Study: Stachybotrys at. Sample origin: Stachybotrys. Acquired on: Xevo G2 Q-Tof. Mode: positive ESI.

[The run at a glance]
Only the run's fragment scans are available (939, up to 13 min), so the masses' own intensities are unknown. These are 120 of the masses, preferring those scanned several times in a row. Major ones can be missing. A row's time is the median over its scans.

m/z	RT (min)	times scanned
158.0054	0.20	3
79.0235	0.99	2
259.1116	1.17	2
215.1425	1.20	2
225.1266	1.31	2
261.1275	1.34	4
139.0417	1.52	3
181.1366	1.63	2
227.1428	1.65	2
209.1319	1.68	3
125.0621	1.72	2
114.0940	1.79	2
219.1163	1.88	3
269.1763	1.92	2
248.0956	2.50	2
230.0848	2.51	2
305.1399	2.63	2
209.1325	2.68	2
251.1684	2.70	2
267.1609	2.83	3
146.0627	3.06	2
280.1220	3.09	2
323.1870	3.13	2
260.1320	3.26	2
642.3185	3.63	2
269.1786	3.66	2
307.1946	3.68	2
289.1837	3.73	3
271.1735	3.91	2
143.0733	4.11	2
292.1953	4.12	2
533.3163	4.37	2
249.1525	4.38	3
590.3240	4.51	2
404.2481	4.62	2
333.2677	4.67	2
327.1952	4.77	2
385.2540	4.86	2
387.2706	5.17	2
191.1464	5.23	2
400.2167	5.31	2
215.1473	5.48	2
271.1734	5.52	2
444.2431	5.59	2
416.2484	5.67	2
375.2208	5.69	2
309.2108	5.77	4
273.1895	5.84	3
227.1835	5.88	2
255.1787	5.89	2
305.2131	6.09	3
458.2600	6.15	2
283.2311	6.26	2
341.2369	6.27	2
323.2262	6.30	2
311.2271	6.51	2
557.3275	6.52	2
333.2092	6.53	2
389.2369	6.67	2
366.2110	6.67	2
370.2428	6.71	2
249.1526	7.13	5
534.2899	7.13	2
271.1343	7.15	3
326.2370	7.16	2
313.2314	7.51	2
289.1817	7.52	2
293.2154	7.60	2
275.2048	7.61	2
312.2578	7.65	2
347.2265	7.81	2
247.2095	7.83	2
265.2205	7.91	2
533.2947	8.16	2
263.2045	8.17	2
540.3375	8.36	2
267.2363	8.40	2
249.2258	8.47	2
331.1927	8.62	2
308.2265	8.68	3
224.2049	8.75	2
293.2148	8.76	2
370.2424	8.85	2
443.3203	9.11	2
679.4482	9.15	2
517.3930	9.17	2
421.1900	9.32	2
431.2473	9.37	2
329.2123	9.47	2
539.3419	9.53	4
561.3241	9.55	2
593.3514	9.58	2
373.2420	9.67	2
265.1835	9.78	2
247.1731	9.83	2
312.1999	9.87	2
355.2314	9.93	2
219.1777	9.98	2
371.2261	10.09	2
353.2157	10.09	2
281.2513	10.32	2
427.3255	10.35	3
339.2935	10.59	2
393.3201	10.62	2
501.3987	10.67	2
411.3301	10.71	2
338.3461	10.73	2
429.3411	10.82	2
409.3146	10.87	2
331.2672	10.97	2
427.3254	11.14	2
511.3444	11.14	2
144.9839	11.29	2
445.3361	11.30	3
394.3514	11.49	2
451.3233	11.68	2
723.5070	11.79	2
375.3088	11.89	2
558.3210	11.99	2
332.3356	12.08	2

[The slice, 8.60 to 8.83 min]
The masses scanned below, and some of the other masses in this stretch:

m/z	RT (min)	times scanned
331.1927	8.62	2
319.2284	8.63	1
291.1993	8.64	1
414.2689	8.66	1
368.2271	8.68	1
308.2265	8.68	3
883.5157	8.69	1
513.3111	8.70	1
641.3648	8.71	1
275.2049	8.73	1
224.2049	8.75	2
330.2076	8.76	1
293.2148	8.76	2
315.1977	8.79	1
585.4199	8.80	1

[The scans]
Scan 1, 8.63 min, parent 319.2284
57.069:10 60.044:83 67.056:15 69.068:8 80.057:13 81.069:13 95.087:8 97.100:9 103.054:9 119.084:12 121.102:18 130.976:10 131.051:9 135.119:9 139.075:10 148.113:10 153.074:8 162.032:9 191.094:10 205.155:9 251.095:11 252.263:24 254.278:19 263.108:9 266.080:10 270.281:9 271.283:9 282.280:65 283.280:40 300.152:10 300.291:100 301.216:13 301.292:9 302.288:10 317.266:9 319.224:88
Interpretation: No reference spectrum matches. Formula: undetermined. Small ions: 103.054 C8H7+, 97.100 C7H13+, 60.044 C2H6NO+.

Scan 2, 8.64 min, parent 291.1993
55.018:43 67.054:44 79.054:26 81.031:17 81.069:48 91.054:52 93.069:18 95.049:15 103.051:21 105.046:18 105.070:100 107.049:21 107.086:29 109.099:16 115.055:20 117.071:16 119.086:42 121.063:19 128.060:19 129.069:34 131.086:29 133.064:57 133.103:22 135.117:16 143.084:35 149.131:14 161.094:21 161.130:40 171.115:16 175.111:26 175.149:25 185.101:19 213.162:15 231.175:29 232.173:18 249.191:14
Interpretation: Ion formula C18H27O3+; adduct and structure open. Confidence 0.95.
Fragment ions:
- 231.175 C16H23O+ loss of C2H4O2
- 175.111 C12H15O+ loss of C6H12O2
- 135.117 C10H15+ loss of C8H12O3
- 133.064 C9H9O+ loss of C9H18O2
- 131.086 C10H11+ loss of C8H16O3
- 129.069 C10H9+ loss of C8H18O3
- 121.063 C8H9O+ loss of C10H18O2
- 119.086 C9H11+ loss of C9H16O3
- 107.086 C8H11+ loss of C10H16O3
- 107.049 C7H7O+ loss of C11H20O2
- 105.070 C8H9+ loss of C10H18O3
- 95.049 C6H7O+ loss of C12H20O2
- 93.069 C7H9+ loss of C11H18O3
- 91.054 C7H7+
- 81.069 C6H9+
- 79.054 C6H7+
- 67.054 C5H7+
- 55.018 C3H3O+

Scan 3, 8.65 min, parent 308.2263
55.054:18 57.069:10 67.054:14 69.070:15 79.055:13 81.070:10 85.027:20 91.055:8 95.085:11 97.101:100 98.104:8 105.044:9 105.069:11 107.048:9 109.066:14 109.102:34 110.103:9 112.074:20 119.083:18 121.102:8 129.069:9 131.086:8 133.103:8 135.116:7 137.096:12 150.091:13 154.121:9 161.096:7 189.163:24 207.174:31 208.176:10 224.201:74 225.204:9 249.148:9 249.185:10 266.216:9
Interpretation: Ion formula probably C18H30NO3+. Confidence 0.65.
Fragment ions:
- 249.185 C16H25O2+ loss of C2H5NO
- 249.148 C15H21O3+ loss of C3H9N
- 224.201 C14H26NO+ loss of C4H4O2
- 207.174 C14H23O+ loss of C4H7NO2
- 189.163 C14H21+ loss of C4H9NO3
- 161.096 C11H13O+ loss of C7H17NO2
- 150.091 C9H12NO+ loss of C9H18O2
- 137.096 C9H13O+ loss of C9H17NO2
- 135.116 C10H15+ loss of C8H15NO3
- 129.069 C10H9+
- 121.102 C9H13+ loss of C9H17NO3
- 109.102 C8H13+ loss of C10H17NO3
- 109.066 C7H9O+ loss of C11H21NO2
- 107.048 C7H7O+
- 105.069 C8H9+
- 97.101 C7H13+
- 95.085 C7H11+
- 91.055 C7H7+
- 85.027 C4H5O2+
- 81.070 C6H9+
- 69.070 C5H9+
- 67.054 C5H7+
- 57.069 C4H9+
- 55.054 C4H7+

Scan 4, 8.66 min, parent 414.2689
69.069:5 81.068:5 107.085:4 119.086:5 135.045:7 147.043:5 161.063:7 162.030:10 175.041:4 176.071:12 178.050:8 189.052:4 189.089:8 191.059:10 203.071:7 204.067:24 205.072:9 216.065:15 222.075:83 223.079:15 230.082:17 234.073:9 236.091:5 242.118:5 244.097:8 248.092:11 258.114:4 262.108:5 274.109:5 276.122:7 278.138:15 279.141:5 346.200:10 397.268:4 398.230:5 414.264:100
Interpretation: [M+H]+ of C25H35NO4; best candidate, uncertain: CC(C)=CCCC(C)=CCCC(C)=CCc1c(O)cc2c(c1O)CN(CCO)C2=O. Confidence 0.63.
Fragment ions:
- 414.264 C25H36NO4+ precursor
- 398.230 C24H32NO4+ loss of CH4
- 346.200 C20H28NO4+ loss of C5H8
- 278.138 C15H20NO4+ loss of C10H16
- 276.122 C15H18NO4+ loss of C10H18
- 262.108 C14H16NO4+ loss of C11H20
- 248.092 C13H14NO4+ loss of C12H22
- 244.097 C14H14NO3+ loss of C11H22O
- 242.118 C15H16NO2+ loss of C10H20O2
- 236.091 C12H14NO4+ loss of C13H22
- 230.082 C13H12NO3+ loss of C12H24O
- 222.075 C11H12NO4+ loss of C14H24
- 216.065 C12H10NO3+ loss of C13H26O
- 203.071 C12H11O3+
- 189.089 C12H13O2+
- 178.050 C9H8NO3+
- 176.071 C10H10NO2+
- 162.030 C9H6O3+•
- 147.043 C9H7O2+
- 119.086 C9H11+
- 107.085 C8H11+
- 69.069 C5H9+
Possible structures for C25H35NO4 [M+H]+ (probability):
- CC(C)=CCCC(C)=CCCC(C)=CCc1c(O)cc2c(c1O)CN(CCO)C2=O 63%
- CC(C)=CCCC(C)=CCCC1(C)CCc2c(O)cc3c(c2O1)CN(CCO)C3=O (in silico) 3%
- not listed 34%

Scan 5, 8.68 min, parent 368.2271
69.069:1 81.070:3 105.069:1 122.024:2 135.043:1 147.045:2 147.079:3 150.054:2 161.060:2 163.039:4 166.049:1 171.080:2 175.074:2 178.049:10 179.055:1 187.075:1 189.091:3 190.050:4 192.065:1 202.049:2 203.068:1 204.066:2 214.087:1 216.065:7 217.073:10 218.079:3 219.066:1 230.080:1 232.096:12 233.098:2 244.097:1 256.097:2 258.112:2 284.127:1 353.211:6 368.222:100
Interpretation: Probably not a sample metabolite as such: calcium adduct ion, CaC16H39NO3Cl+. Confidence 0.53.

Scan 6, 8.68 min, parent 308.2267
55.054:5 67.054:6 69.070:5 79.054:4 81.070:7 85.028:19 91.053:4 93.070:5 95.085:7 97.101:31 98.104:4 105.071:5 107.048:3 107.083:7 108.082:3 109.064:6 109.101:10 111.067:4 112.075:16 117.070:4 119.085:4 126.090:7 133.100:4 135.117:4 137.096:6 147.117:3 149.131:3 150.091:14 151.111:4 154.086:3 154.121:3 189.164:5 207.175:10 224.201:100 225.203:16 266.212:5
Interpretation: Ion formula probably C18H30NO3+. Confidence 0.65.
Fragment ions:
- 266.212 C16H28NO2+ loss of C2H2O
- 224.201 C14H26NO+ loss of C4H4O2
- 189.164 C14H21+ loss of C4H9NO3
- 150.091 C9H12NO+ loss of C9H18O2
- 137.096 C9H13O+ loss of C9H17NO2
- 133.100 C10H13+ loss of C8H17NO3
- 126.090 C7H12NO+ loss of C11H18O2
- 119.085 C9H11+ loss of C9H19NO3
- 112.075 C6H10NO+ loss of C12H20O2
- 109.101 C8H13+ loss of C10H17NO3
- 109.064 C7H9O+ loss of C11H21NO2
- 105.071 C8H9+
- 97.101 C7H13+
- 95.085 C7H11+
- 93.070 C7H9+
- 85.028 C4H5O2+
- 81.070 C6H9+
- 69.070 C5H9+
- 67.054 C5H7+
- 55.054 C4H7+

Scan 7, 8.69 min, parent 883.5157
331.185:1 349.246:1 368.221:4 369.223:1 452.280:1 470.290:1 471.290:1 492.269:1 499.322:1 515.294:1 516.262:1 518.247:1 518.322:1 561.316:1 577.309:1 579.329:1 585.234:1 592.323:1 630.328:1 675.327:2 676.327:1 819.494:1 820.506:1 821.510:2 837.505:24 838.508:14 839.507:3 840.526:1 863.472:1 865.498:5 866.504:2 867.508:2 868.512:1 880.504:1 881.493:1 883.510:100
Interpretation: Ion formula probably C52H71N2O10+. This ion alone may not settle the call. Confidence 0.61.
Fragment ions:
- 883.510 C52H71N2O10+ precursor
- 865.498 C52H69N2O9+ loss of H2O
- 838.508 C51H70N2O8+•
- 837.505 C51H69N2O8+ loss of CH2O2
- 821.510 C51H69N2O7+ loss of CH2O3
- 819.494 C51H67N2O7+ loss of CH2O2 + H2O
- 675.327 C38H47N2O9+
- 368.221 C23H30NO3+

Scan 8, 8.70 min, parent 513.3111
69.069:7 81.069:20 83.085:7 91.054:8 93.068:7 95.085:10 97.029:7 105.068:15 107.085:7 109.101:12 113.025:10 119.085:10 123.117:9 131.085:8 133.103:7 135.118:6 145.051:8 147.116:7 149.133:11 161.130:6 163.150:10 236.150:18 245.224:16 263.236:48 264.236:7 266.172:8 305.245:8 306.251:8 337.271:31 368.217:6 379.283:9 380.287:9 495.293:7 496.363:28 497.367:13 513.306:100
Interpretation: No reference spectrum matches. Formula: undetermined. Losses from the precursor: H2O to 495.293, C6H8O6 to 337.271. Small ions: 149.133 C11H17+, 147.116 C11H15+, 131.085 C10H11+, 123.117 C9H15+, 119.085 C9H11+, 109.101 C8H13+, 107.085 C8H11+, 95.085 C7H11+, 91.054 C7H7+, 83.085 C6H11+, 81.069 C6H9+, 69.069 C5H9+.

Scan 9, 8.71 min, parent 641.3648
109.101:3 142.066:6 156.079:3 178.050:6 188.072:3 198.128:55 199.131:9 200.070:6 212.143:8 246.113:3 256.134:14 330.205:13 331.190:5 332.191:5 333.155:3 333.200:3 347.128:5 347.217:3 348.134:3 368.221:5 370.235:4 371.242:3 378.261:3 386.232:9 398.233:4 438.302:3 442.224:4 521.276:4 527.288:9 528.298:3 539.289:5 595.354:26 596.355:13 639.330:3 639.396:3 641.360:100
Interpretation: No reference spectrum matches. Formula: undetermined. Losses from the precursor: CH2O2 to 595.354. Small ions: 142.066 C10H8N+.

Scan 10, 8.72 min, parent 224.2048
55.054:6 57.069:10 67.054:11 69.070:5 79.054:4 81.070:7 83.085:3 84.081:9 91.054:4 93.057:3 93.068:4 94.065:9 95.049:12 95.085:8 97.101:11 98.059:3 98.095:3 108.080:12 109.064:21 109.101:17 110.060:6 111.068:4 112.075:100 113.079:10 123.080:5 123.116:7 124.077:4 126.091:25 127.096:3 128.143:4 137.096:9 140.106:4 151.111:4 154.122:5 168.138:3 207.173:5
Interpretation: Ion C14H26NO+, likely [M+H]+ of C14H25NO; structure open. Confidence 0.97.
Fragment ions:
- 207.173 C14H23O+ loss of NH3
- 154.122 C9H16NO+ loss of C5H10
- 140.106 C8H14NO+ loss of C6H12
- 137.096 C9H13O+ loss of C5H13N
- 128.143 C8H18N+ loss of C6H8O
- 126.091 C7H12NO+ loss of C7H14
- 123.116 C9H15+ loss of C5H11NO
- 123.080 C8H11O+ loss of C6H15N
- 112.075 C6H10NO+ loss of C8H16
- 110.060 C6H8NO+ loss of C8H18
- 109.101 C8H13+ loss of C6H13NO
- 109.064 C7H9O+ loss of C7H17N
- 108.080 C7H10N+ loss of C7H16O
- 97.101 C7H13+ loss of C7H13NO
- 95.085 C7H11+ loss of C7H15NO
- 95.049 C6H7O+ loss of C8H19N
- 94.065 C6H8N+ loss of C8H18O
- 84.081 C5H10N+ loss of C9H16O
- 81.070 C6H9+ loss of C8H17NO
- 79.054 C6H7+ loss of C8H19NO
- 69.070 C5H9+ loss of C9H17NO
- 67.054 C5H7+ loss of C9H19NO
- 57.069 C4H9+ loss of C10H17NO
- 55.054 C4H7+ loss of C10H19NO

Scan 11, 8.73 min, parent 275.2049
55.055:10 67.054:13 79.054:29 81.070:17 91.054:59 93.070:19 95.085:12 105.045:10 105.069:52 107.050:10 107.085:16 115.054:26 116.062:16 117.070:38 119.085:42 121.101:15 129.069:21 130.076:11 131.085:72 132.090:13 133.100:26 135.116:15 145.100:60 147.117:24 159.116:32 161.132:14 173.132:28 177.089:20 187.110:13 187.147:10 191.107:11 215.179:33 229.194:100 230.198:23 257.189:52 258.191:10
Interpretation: Ion formula C18H27O2+; adduct and structure open. Confidence 1.00.
Fragment ions:
- 257.189 C18H25O+ loss of H2O
- 229.194 C17H25+ loss of CH2O2
- 215.179 C16H23+ loss of C2H4O2
- 191.107 C12H15O2+ loss of C6H12
- 187.147 C14H19+ loss of C4H8O2
- 187.110 C13H15O+ loss of C5H12O
- 177.089 C11H13O2+ loss of C7H14
- 173.132 C13H17+ loss of C5H10O2
- 161.132 C12H17+ loss of C6H10O2
- 159.116 C12H15+ loss of C6H12O2
- 147.117 C11H15+ loss of C7H12O2
- 145.100 C11H13+ loss of C7H14O2
- 135.116 C10H15+ loss of C8H12O2
- 133.100 C10H13+ loss of C8H14O2
- 131.085 C10H11+ loss of C8H16O2
- 129.069 C10H9+ loss of C8H18O2
- 121.101 C9H13+ loss of C9H14O2
- 119.085 C9H11+ loss of C9H16O2
- 117.070 C9H9+ loss of C9H18O2
- 116.062 C9H8+•
- 115.054 C9H7+ loss of C9H20O2
- 107.085 C8H11+ loss of C10H16O2
- 107.050 C7H7O+ loss of C11H20O
- 105.069 C8H9+ loss of C10H18O2
- 95.085 C7H11+ loss of C11H16O2
- 93.070 C7H9+ loss of C11H18O2
- 91.054 C7H7+ loss of C11H20O2
- 81.070 C6H9+ loss of C12H18O2
- 79.054 C6H7+ loss of C12H20O2
- 67.054 C5H7+
- 55.055 C4H7+

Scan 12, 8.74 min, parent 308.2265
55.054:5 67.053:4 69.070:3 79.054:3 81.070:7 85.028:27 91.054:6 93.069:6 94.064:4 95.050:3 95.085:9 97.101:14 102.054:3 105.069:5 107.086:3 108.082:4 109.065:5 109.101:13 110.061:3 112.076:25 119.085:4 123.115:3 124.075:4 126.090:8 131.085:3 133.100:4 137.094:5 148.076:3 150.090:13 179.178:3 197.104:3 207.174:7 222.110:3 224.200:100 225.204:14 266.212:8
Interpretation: Ion formula probably C18H30NO3+. Confidence 0.65.
Fragment ions:
- 266.212 C16H28NO2+ loss of C2H2O
- 224.200 C14H26NO+ loss of C4H4O2
- 207.174 C14H23O+ loss of C4H7NO2
- 150.090 C9H12NO+ loss of C9H18O2
- 126.090 C7H12NO+ loss of C11H18O2
- 112.076 C6H10NO+ loss of C12H20O2
- 109.101 C8H13+ loss of C10H17NO3
- 109.065 C7H9O+ loss of C11H21NO2
- 105.069 C8H9+
- 97.101 C7H13+
- 95.085 C7H11+
- 93.069 C7H9+
- 91.054 C7H7+
- 85.028 C4H5O2+
- 81.070 C6H9+
- 67.053 C5H7+
- 55.054 C4H7+

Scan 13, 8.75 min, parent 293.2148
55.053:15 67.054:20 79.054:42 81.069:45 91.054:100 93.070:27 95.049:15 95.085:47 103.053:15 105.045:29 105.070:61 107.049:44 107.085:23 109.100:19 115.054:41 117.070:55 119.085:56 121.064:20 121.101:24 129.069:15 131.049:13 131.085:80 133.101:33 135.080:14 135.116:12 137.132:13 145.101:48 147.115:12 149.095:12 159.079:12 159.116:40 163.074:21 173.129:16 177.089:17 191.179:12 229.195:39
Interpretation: Ion formula C18H29O3+; adduct and structure open. Confidence 0.99.
Fragment ions:
- 229.195 C17H25+ loss of CH2O2 + H2O
- 191.179 C14H23+ loss of C4H6O3
- 177.089 C11H13O2+ loss of C7H16O
- 159.116 C12H15+ loss of C6H14O3
- 159.079 C11H11O+
- 149.095 C10H13O+ loss of C8H16O2
- 145.101 C11H13+ loss of C7H16O3
- 137.132 C10H17+ loss of C8H12O3
- 135.116 C10H15+ loss of C8H14O3
- 135.080 C9H11O+ loss of C9H18O2
- 133.101 C10H13+ loss of C8H16O3
- 131.085 C10H11+ loss of C8H18O3
- 131.049 C9H7O+
- 129.069 C10H9+
- 121.101 C9H13+ loss of C9H16O3
- 121.064 C8H9O+ loss of C10H20O2
- 119.085 C9H11+ loss of C9H18O3
- 117.070 C9H9+ loss of C9H20O3
- 115.054 C9H7+
- 109.100 C8H13+ loss of C10H16O3
- 107.085 C8H11+ loss of C10H18O3
- 107.049 C7H7O+ loss of C11H22O2
- 105.070 C8H9+ loss of C10H20O3
- 103.053 C8H7+ loss of C10H22O3
- 95.085 C7H11+ loss of C11H18O3
- 95.049 C6H7O+ loss of C12H22O2
- 93.070 C7H9+
- 91.054 C7H7+
- 81.069 C6H9+
- 79.054 C6H7+
- 67.054 C5H7+
- 55.053 C4H7+

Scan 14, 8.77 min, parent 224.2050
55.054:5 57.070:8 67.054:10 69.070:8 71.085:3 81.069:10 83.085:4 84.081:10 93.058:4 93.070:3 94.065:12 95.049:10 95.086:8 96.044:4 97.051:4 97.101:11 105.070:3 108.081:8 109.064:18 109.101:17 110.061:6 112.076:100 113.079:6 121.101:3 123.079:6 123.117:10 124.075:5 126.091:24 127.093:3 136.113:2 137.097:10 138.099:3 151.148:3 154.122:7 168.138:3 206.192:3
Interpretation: Ion C14H26NO+, likely [M+H]+ of C14H25NO; structure open. Confidence 0.97.
Fragment ions:
- 154.122 C9H16NO+ loss of C5H10
- 137.097 C9H13O+ loss of C5H13N
- 126.091 C7H12NO+ loss of C7H14
- 124.075 C7H10NO+ loss of C7H16
- 123.117 C9H15+ loss of C5H11NO
- 123.079 C8H11O+ loss of C6H15N
- 112.076 C6H10NO+ loss of C8H16
- 110.061 C6H8NO+ loss of C8H18
- 109.101 C8H13+ loss of C6H13NO
- 109.064 C7H9O+ loss of C7H17N
- 108.081 C7H10N+ loss of C7H16O
- 97.101 C7H13+ loss of C7H13NO
- 95.086 C7H11+ loss of C7H15NO
- 95.049 C6H7O+ loss of C8H19N
- 94.065 C6H8N+ loss of C8H18O
- 84.081 C5H10N+ loss of C9H16O
- 81.069 C6H9+ loss of C8H17NO
- 69.070 C5H9+ loss of C9H17NO
- 67.054 C5H7+ loss of C9H19NO
- 57.070 C4H9+ loss of C10H17NO
- 55.054 C4H7+ loss of C10H19NO

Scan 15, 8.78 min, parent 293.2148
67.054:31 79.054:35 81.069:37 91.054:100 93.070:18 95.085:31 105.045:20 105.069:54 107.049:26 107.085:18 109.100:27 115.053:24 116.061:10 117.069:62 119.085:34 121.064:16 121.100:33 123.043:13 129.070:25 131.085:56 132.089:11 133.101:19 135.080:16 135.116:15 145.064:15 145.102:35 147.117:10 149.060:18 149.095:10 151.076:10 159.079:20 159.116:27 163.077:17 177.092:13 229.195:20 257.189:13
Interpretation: Ion formula C18H29O3+; adduct and structure open. Confidence 0.99.
Fragment ions:
- 257.189 C18H25O+ loss of 2 H2O
- 229.195 C17H25+ loss of CH2O2 + H2O
- 159.116 C12H15+ loss of C6H14O3
- 159.079 C11H11O+
- 151.076 C9H11O2+ loss of C9H18O
- 149.095 C10H13O+ loss of C8H16O2
- 149.060 C9H9O2+ loss of C9H20O
- 147.117 C11H15+ loss of C7H14O3
- 145.102 C11H13+ loss of C7H16O3
- 145.064 C10H9O+
- 135.116 C10H15+ loss of C8H14O3
- 135.080 C9H11O+ loss of C9H18O2
- 133.101 C10H13+ loss of C8H16O3
- 131.085 C10H11+ loss of C8H18O3
- 129.070 C10H9+
- 121.100 C9H13+ loss of C9H16O3
- 121.064 C8H9O+ loss of C10H20O2
- 119.085 C9H11+ loss of C9H18O3
- 117.069 C9H9+ loss of C9H20O3
- 116.061 C9H8+•
- 115.053 C9H7+
- 109.100 C8H13+ loss of C10H16O3
- 107.085 C8H11+ loss of C10H18O3
- 107.049 C7H7O+ loss of C11H22O2
- 105.069 C8H9+ loss of C10H20O3
- 95.085 C7H11+ loss of C11H18O3
- 93.070 C7H9+
- 91.054 C7H7+
- 81.069 C6H9+
- 79.054 C6H7+
- 67.054 C5H7+

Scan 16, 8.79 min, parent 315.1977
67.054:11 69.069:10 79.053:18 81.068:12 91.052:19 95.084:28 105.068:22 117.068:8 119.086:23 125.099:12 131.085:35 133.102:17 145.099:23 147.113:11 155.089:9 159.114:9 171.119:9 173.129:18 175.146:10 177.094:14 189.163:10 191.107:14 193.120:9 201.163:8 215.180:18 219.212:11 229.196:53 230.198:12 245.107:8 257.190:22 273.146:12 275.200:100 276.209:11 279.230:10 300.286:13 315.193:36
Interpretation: Ion formula probably C18H28NaO3+. This ion alone may not settle the call. Confidence 0.85.
Fragment ions:
- 315.193 C18H28NaO3+ precursor
- 275.200 C18H27O2+ loss of HNaO
- 273.146 C15H22NaO3+ loss of C3H6
- 257.190 C18H25O+
- 229.196 C17H25+ loss of CH3NaO3
- 215.180 C16H23+ loss of C2H5NaO3
- 201.163 C15H21+ loss of C3H7NaO3
- 193.120 C10H18NaO2+ loss of C8H10O
- 191.107 C12H15O2+ loss of C6H13NaO
- 189.163 C14H21+ loss of C4H7NaO3
- 131.085 C10H11+ loss of C8H17NaO3
- 119.086 C9H11+ loss of C9H17NaO3
- 95.084 C7H11+
- 79.053 C6H7+
- 67.054 C5H7+

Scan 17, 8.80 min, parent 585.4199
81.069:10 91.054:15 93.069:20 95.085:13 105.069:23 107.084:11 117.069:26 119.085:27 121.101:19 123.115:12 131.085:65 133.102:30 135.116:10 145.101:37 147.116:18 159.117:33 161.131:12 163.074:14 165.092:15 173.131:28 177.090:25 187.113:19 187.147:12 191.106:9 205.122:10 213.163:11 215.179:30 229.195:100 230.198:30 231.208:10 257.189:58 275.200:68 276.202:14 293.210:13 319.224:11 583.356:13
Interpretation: Ion formula C36H57O6+; adduct and structure open. Confidence 0.98.
Fragment ions:
- 293.210 C18H29O3+
- 275.200 C18H27O2+
- 257.189 C18H25O+
- 229.195 C17H25+
- 215.179 C16H23+
- 213.163 C16H21+
- 205.122 C13H17O2+
- 191.106 C12H15O2+
- 187.147 C14H19+
- 187.113 C13H15O+
- 177.090 C11H13O2+
- 173.131 C13H17+
- 163.074 C10H11O2+
- 161.131 C12H17+
- 159.117 C12H15+
- 147.116 C11H15+
- 145.101 C11H13+
- 135.116 C10H15+
- 133.102 C10H13+
- 131.085 C10H11+
- 121.101 C9H13+
- 119.085 C9H11+
- 117.069 C9H9+
- 105.069 C8H9+
- 95.085 C7H11+
- 93.069 C7H9+
- 91.054 C7H7+
- 81.069 C6H9+

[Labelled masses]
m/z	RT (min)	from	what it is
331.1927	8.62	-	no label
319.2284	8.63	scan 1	no label
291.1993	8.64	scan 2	C18H27O3+
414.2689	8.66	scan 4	tentatively CC(C)=CCCC(C)=CCCC(C)=CCc1c(O)cc2c(c1O)CN(CCO)C2=O, C25H35NO4 [M+H]+
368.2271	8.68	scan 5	probably a calcium adduct ion
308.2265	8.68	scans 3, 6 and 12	tentatively C18H30NO3+
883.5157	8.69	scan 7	tentatively C52H71N2O10+
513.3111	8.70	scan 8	no label
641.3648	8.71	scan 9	no label
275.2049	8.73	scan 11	C18H27O2+
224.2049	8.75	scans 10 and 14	probably C14H25NO [M+H]+
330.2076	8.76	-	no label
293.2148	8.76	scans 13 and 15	C18H29O3+
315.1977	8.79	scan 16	tentatively C18H28NaO3+
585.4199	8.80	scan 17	C36H57O6+